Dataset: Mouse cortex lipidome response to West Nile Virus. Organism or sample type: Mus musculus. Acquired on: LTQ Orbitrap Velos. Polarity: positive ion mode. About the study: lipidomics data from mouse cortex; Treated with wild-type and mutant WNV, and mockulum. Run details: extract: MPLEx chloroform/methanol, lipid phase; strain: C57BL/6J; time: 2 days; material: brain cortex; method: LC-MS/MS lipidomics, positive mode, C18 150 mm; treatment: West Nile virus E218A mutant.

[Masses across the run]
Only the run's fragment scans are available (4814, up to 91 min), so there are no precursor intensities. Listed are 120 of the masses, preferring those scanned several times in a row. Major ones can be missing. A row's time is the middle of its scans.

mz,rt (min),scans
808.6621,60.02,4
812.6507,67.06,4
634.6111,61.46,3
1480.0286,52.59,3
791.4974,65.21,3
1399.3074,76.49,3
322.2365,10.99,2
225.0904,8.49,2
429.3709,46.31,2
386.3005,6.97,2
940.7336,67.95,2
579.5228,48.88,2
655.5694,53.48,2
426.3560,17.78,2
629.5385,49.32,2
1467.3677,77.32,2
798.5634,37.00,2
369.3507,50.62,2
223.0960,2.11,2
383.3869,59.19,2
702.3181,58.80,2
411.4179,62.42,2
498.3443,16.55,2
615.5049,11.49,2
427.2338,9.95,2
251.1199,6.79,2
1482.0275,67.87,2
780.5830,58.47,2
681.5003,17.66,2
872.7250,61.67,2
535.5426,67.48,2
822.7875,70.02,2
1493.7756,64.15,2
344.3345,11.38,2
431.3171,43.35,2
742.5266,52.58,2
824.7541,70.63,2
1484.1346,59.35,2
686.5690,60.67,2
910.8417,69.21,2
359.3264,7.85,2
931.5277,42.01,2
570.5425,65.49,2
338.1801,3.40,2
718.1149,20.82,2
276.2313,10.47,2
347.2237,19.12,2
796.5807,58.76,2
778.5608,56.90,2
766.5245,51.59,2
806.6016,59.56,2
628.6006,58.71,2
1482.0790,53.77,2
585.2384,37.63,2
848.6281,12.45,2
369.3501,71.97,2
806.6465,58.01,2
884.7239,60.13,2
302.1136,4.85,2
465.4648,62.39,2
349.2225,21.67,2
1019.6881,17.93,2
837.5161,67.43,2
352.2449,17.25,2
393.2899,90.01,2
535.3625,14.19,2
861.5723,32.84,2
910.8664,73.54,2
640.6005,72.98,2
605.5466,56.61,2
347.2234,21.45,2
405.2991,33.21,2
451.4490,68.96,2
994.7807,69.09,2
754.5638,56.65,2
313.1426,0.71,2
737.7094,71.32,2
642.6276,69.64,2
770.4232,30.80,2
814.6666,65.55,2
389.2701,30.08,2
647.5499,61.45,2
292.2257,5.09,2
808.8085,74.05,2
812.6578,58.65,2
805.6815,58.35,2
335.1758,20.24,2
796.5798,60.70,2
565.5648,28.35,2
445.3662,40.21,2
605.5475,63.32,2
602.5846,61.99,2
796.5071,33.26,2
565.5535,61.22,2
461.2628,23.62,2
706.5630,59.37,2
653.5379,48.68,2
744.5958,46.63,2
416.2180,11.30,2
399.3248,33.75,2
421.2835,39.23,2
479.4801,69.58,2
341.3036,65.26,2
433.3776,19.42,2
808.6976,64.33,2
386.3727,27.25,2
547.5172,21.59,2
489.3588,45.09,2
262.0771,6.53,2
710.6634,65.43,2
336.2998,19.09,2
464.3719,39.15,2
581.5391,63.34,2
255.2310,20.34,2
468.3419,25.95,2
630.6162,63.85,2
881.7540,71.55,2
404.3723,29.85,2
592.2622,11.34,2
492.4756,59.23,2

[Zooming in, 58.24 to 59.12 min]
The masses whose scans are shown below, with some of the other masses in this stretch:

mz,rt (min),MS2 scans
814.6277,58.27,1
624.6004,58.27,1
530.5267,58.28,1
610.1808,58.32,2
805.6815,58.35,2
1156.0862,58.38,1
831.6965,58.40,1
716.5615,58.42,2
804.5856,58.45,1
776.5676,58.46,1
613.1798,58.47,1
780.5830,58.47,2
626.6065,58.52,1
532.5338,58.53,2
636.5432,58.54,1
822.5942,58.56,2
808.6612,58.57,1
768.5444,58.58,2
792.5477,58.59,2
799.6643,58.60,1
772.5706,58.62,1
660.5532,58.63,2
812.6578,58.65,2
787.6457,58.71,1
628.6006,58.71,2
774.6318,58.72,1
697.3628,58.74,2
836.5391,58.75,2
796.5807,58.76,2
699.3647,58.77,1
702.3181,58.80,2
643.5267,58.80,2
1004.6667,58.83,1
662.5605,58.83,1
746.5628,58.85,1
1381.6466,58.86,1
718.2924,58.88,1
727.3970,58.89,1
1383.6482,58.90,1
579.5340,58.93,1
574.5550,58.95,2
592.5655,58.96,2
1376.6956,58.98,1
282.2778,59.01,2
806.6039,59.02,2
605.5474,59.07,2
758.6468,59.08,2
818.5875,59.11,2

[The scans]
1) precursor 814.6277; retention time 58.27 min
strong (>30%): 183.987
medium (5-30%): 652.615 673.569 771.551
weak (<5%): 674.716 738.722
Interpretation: Ion formula probably C46H89NO8P+. A better scan would help confirm this.

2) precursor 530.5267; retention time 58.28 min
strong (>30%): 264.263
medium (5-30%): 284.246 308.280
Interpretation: Ion formula probably C36H68NO+.

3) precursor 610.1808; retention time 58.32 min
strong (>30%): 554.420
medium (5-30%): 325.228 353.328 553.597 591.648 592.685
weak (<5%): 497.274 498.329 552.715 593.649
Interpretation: Likely siloxane background ion. A better scan would help confirm this.

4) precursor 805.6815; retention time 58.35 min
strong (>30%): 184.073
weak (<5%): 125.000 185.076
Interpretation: Ion formula probably C45H94N2O7P+.
Annotated peaks: 184.073 C5H15NO4P+

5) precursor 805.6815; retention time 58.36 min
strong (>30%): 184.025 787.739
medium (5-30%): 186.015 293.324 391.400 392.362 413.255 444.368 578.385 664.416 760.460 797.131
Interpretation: Ion formula probably C45H94N2O7P+. A better scan would help confirm this.

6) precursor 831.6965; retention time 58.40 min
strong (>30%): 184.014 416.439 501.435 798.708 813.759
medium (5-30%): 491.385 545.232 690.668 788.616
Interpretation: Ion formula probably C47H96N2O7P+. A better scan would help confirm this.

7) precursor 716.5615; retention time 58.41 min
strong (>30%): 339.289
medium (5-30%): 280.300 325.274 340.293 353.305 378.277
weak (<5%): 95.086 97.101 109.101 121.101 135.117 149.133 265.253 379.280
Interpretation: Ion C40H79NO7P+, likely [M+H]+ of C40H78NO7P; structure open. Class: Glycerophospholipids.
Annotated peaks: 378.277 C19H41NO4P+ | 353.305 C22H41O3+ | 339.289 C21H39O3+ | 325.274 C20H37O3+ | 280.300 C19H38N+

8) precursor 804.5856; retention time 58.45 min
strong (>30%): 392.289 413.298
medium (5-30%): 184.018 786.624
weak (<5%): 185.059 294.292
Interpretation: Ion formula probably C47H83NO7P+. A better scan would help confirm this.

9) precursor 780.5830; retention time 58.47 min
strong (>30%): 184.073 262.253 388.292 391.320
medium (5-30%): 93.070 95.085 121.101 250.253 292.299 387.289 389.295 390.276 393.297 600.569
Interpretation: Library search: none. No formula scored well. Low-mass fragments fit 121.101 C9H13+, 95.085 C7H11+, 93.070 C7H9+.

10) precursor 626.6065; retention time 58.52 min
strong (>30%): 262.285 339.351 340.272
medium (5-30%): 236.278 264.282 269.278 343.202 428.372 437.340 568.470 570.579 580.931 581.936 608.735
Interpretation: Ion formula probably C39H80NO4+. A better scan would help confirm this.

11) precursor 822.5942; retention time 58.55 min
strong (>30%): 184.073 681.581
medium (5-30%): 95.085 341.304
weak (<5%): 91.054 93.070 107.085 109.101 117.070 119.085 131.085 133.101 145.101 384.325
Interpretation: Ion formula probably C47H85NO8P+.
Annotated peaks: 681.581 C45H77O4+ | 341.304 C21H41O3+ | 184.073 C5H15NO4P+ | 131.085 C10H11+ | 109.101 C8H13+ | 95.085 C7H11+

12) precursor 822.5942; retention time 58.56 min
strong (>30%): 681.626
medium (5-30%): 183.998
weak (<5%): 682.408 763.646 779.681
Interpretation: Ion formula probably C47H85NO8P+. A better scan would help confirm this.

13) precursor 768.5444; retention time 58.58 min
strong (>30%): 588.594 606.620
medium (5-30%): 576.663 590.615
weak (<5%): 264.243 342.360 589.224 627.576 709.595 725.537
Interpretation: Ion formula probably C41H80NNaO8P+. A better scan would help confirm this.

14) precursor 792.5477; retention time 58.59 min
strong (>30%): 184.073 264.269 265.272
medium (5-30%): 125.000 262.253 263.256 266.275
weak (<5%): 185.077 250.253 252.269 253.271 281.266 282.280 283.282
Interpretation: Ion formula probably C45H79NO8P+.
Annotated peaks: 264.269 C18H34N+ | 262.253 C18H32N+ | 184.073 C5H15NO4P+ | 125.000 C2H6O4P+

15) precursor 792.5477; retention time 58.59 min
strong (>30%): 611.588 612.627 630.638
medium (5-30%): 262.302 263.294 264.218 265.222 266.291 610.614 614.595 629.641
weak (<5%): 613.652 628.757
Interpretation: Ion formula C45H79NO8P+; adduct and structure open. A better scan would help confirm this. Some main peaks are unassigned, so the spectrum may be mixed.

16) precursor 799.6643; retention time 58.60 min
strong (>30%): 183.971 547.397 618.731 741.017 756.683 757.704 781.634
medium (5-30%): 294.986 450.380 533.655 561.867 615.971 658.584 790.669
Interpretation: Ion formula C46H92N2O6P+; adduct and structure open. A better scan would help confirm this. Some main peaks are unassigned, so the spectrum may be mixed.

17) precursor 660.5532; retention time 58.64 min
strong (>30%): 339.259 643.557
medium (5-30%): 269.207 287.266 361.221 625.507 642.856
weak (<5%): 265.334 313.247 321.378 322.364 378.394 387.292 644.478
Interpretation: Ion formula C41H74NO5+; adduct and structure open. A better scan would help confirm this.

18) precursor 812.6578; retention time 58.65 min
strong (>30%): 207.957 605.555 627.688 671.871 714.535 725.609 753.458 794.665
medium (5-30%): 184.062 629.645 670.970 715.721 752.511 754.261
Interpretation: Ion formula probably C47H90NO9+. This ion alone may not settle the call.

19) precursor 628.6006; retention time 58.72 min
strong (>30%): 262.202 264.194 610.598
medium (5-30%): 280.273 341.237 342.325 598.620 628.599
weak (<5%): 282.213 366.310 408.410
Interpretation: Ion formula C42H78NO2+; adduct and structure open. A better scan would help confirm this.

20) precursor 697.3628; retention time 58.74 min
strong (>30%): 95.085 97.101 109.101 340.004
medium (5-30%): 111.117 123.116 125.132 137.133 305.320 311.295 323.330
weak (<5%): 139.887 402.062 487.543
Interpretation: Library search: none. No formula scored well. Low-mass fragments fit 137.133 C10H17+, 125.132 C9H17+, 123.116 C9H15+, 111.117 C8H15+, 109.101 C8H13+, 97.101 C7H13+, 95.085 C7H11+.

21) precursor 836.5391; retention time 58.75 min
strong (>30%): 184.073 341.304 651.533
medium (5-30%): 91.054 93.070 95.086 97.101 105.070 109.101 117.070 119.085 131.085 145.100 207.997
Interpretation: A weak lead: PS 40:6, C46H78NO10P, [M+H]+.
Annotated peaks: 341.304 C21H41O3+ | 184.073 C5H15NO4P+ | 145.100 C11H13+ | 131.085 C10H11+ | 119.085 C9H11+ | 117.070 C9H9+ | 109.101 C8H13+ | 105.070 C8H9+ | 97.101 C7H13+ | 95.086 C7H11+ | 93.070 C7H9+ | 91.054 C7H7+

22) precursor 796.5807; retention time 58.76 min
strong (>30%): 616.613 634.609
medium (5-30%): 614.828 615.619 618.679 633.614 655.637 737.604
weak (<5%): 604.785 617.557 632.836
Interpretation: Ion formula C45H83NO8P+; adduct and structure open. Class: Glycerophospholipids. A better scan would help confirm this.
Annotated peaks: 633.614 C42H81O3+

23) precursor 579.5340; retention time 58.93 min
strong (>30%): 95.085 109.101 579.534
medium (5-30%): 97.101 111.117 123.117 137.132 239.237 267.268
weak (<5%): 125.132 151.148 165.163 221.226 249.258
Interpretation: Ion formula probably C37H71O4+.
Annotated peaks: 579.534 C37H71O4+ (precursor) | 267.268 C18H35O+ | 249.258 C18H33+ | 239.237 C16H31O+ | 221.226 C16H29+ | 165.163 C12H21+ | 151.148 C11H19+ | 137.132 C10H17+ | 125.132 C9H17+ | 123.117 C9H15+ | 111.117 C8H15+ | 109.101 C8H13+ | 97.101 C7H13+ | 95.085 C7H11+

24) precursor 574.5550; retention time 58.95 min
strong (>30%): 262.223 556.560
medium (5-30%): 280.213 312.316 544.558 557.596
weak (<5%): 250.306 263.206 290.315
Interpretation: Ion formula probably C38H72NO2+. A better scan would help confirm this. Some main peaks are unassigned, so the spectrum may be mixed.

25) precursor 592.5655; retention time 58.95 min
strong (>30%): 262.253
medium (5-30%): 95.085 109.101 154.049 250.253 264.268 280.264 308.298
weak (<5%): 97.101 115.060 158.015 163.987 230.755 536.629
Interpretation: A weak lead: Cer 38:2;O2, C38H73NO3, [M+H]+.
Annotated peaks: 280.264 C18H34NO+ | 264.268 C18H34N+ | 262.253 C18H32N+ | 250.253 C17H32N+ | 109.101 C8H13+ | 97.101 C7H13+ | 95.085 C7H11+

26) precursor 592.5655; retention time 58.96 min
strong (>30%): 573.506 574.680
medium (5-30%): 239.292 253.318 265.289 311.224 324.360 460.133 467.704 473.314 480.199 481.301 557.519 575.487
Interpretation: Ion formula C38H74NO3+; adduct and structure open. A better scan would help confirm this.

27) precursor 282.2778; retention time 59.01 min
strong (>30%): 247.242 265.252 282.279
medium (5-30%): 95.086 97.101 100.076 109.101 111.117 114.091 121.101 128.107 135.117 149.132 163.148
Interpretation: A weak lead: FA 18:1 amide, C18H35NO, [M+H]+.
Annotated peaks: 282.279 C18H36NO+ (precursor) | 265.252 C18H33O+ loss of NH3 | 247.242 C18H31+ loss of H2O + NH3 | 149.132 C11H17+ | 135.117 C10H15+ | 128.107 C7H14NO+ | 121.101 C9H13+ | 114.091 C6H12NO+ | 111.117 C8H15+ | 109.101 C8H13+ | 100.076 C5H10NO+ | 97.101 C7H13+ | 95.086 C7H11+

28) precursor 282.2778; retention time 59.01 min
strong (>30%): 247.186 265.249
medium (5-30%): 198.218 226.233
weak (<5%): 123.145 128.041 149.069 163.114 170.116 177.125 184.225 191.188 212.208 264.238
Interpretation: Ion formula probably C18H36NO+.

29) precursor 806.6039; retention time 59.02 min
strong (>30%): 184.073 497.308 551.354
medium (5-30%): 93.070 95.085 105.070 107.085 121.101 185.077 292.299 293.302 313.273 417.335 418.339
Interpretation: Ion formula probably C47H85NO7P+. A better scan would help confirm this.

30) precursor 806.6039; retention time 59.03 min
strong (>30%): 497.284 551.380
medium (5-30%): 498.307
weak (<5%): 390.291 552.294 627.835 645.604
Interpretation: Ion formula probably C47H85NO7P+. A better scan would help confirm this.

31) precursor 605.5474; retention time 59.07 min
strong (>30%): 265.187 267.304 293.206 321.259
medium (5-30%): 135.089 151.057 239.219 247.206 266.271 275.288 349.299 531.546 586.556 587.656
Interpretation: Ion formula probably C39H73O4+.

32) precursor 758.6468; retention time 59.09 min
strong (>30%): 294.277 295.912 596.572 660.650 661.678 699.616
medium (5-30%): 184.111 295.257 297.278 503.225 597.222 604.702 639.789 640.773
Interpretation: Ion formula C44H88NO8+; adduct and structure open. A better scan would help confirm this.

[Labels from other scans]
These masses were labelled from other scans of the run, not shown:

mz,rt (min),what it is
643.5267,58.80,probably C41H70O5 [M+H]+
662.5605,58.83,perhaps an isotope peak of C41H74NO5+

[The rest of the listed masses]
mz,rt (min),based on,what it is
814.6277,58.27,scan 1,tentatively C46H89NO8P+
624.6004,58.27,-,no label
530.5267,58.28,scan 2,tentatively C36H68NO+
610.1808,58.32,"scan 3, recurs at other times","probably a siloxane background ion (perhaps background, or a peak's tail)"
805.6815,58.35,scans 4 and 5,tentatively C45H94N2O7P+
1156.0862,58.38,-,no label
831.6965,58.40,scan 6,tentatively C47H96N2O7P+
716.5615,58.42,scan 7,probably C40H78NO7P [M+H]+
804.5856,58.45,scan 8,tentatively C47H83NO7P+
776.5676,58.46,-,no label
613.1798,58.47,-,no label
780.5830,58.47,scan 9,no label
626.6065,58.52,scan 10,tentatively C39H80NO4+
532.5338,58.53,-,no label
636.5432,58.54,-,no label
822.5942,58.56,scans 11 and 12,tentatively C47H85NO8P+
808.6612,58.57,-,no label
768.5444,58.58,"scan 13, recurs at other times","tentatively C41H80NNaO8P+ (perhaps background, or a peak's tail)"
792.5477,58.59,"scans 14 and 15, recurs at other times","tentatively C45H79NO8P+ (perhaps background, or a peak's tail)"
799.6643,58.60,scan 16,probably C46H92N2O6P+ (the spectrum may be mixed)
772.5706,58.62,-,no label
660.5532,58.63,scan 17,probably C41H74NO5+
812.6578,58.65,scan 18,tentatively C47H90NO9+
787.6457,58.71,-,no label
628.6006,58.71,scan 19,probably C42H78NO2+
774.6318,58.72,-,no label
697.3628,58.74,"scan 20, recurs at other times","no label (perhaps background, or a peak's tail)"
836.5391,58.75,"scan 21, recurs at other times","tentatively PS 40:6, C46H78NO10P [M+H]+ (perhaps background, or a peak's tail)"
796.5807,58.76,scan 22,probably C45H83NO8P+
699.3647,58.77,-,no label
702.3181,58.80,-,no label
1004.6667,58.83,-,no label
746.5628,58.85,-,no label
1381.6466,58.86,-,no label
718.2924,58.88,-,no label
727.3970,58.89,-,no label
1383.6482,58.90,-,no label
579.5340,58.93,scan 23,tentatively C37H71O4+
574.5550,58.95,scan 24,tentatively C38H72NO2+ (the spectrum may be mixed)
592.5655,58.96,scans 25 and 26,"tentatively Cer 38:2;O2, C38H73NO3 [M+H]+"
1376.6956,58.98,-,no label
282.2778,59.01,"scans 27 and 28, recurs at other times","tentatively FA 18:1 amide, C18H35NO [M+H]+, usually a lab contaminant (perhaps background, or a peak's tail)"
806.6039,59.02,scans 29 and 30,tentatively C47H85NO7P+
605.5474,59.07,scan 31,tentatively C39H73O4+
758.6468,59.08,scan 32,probably C44H88NO8+
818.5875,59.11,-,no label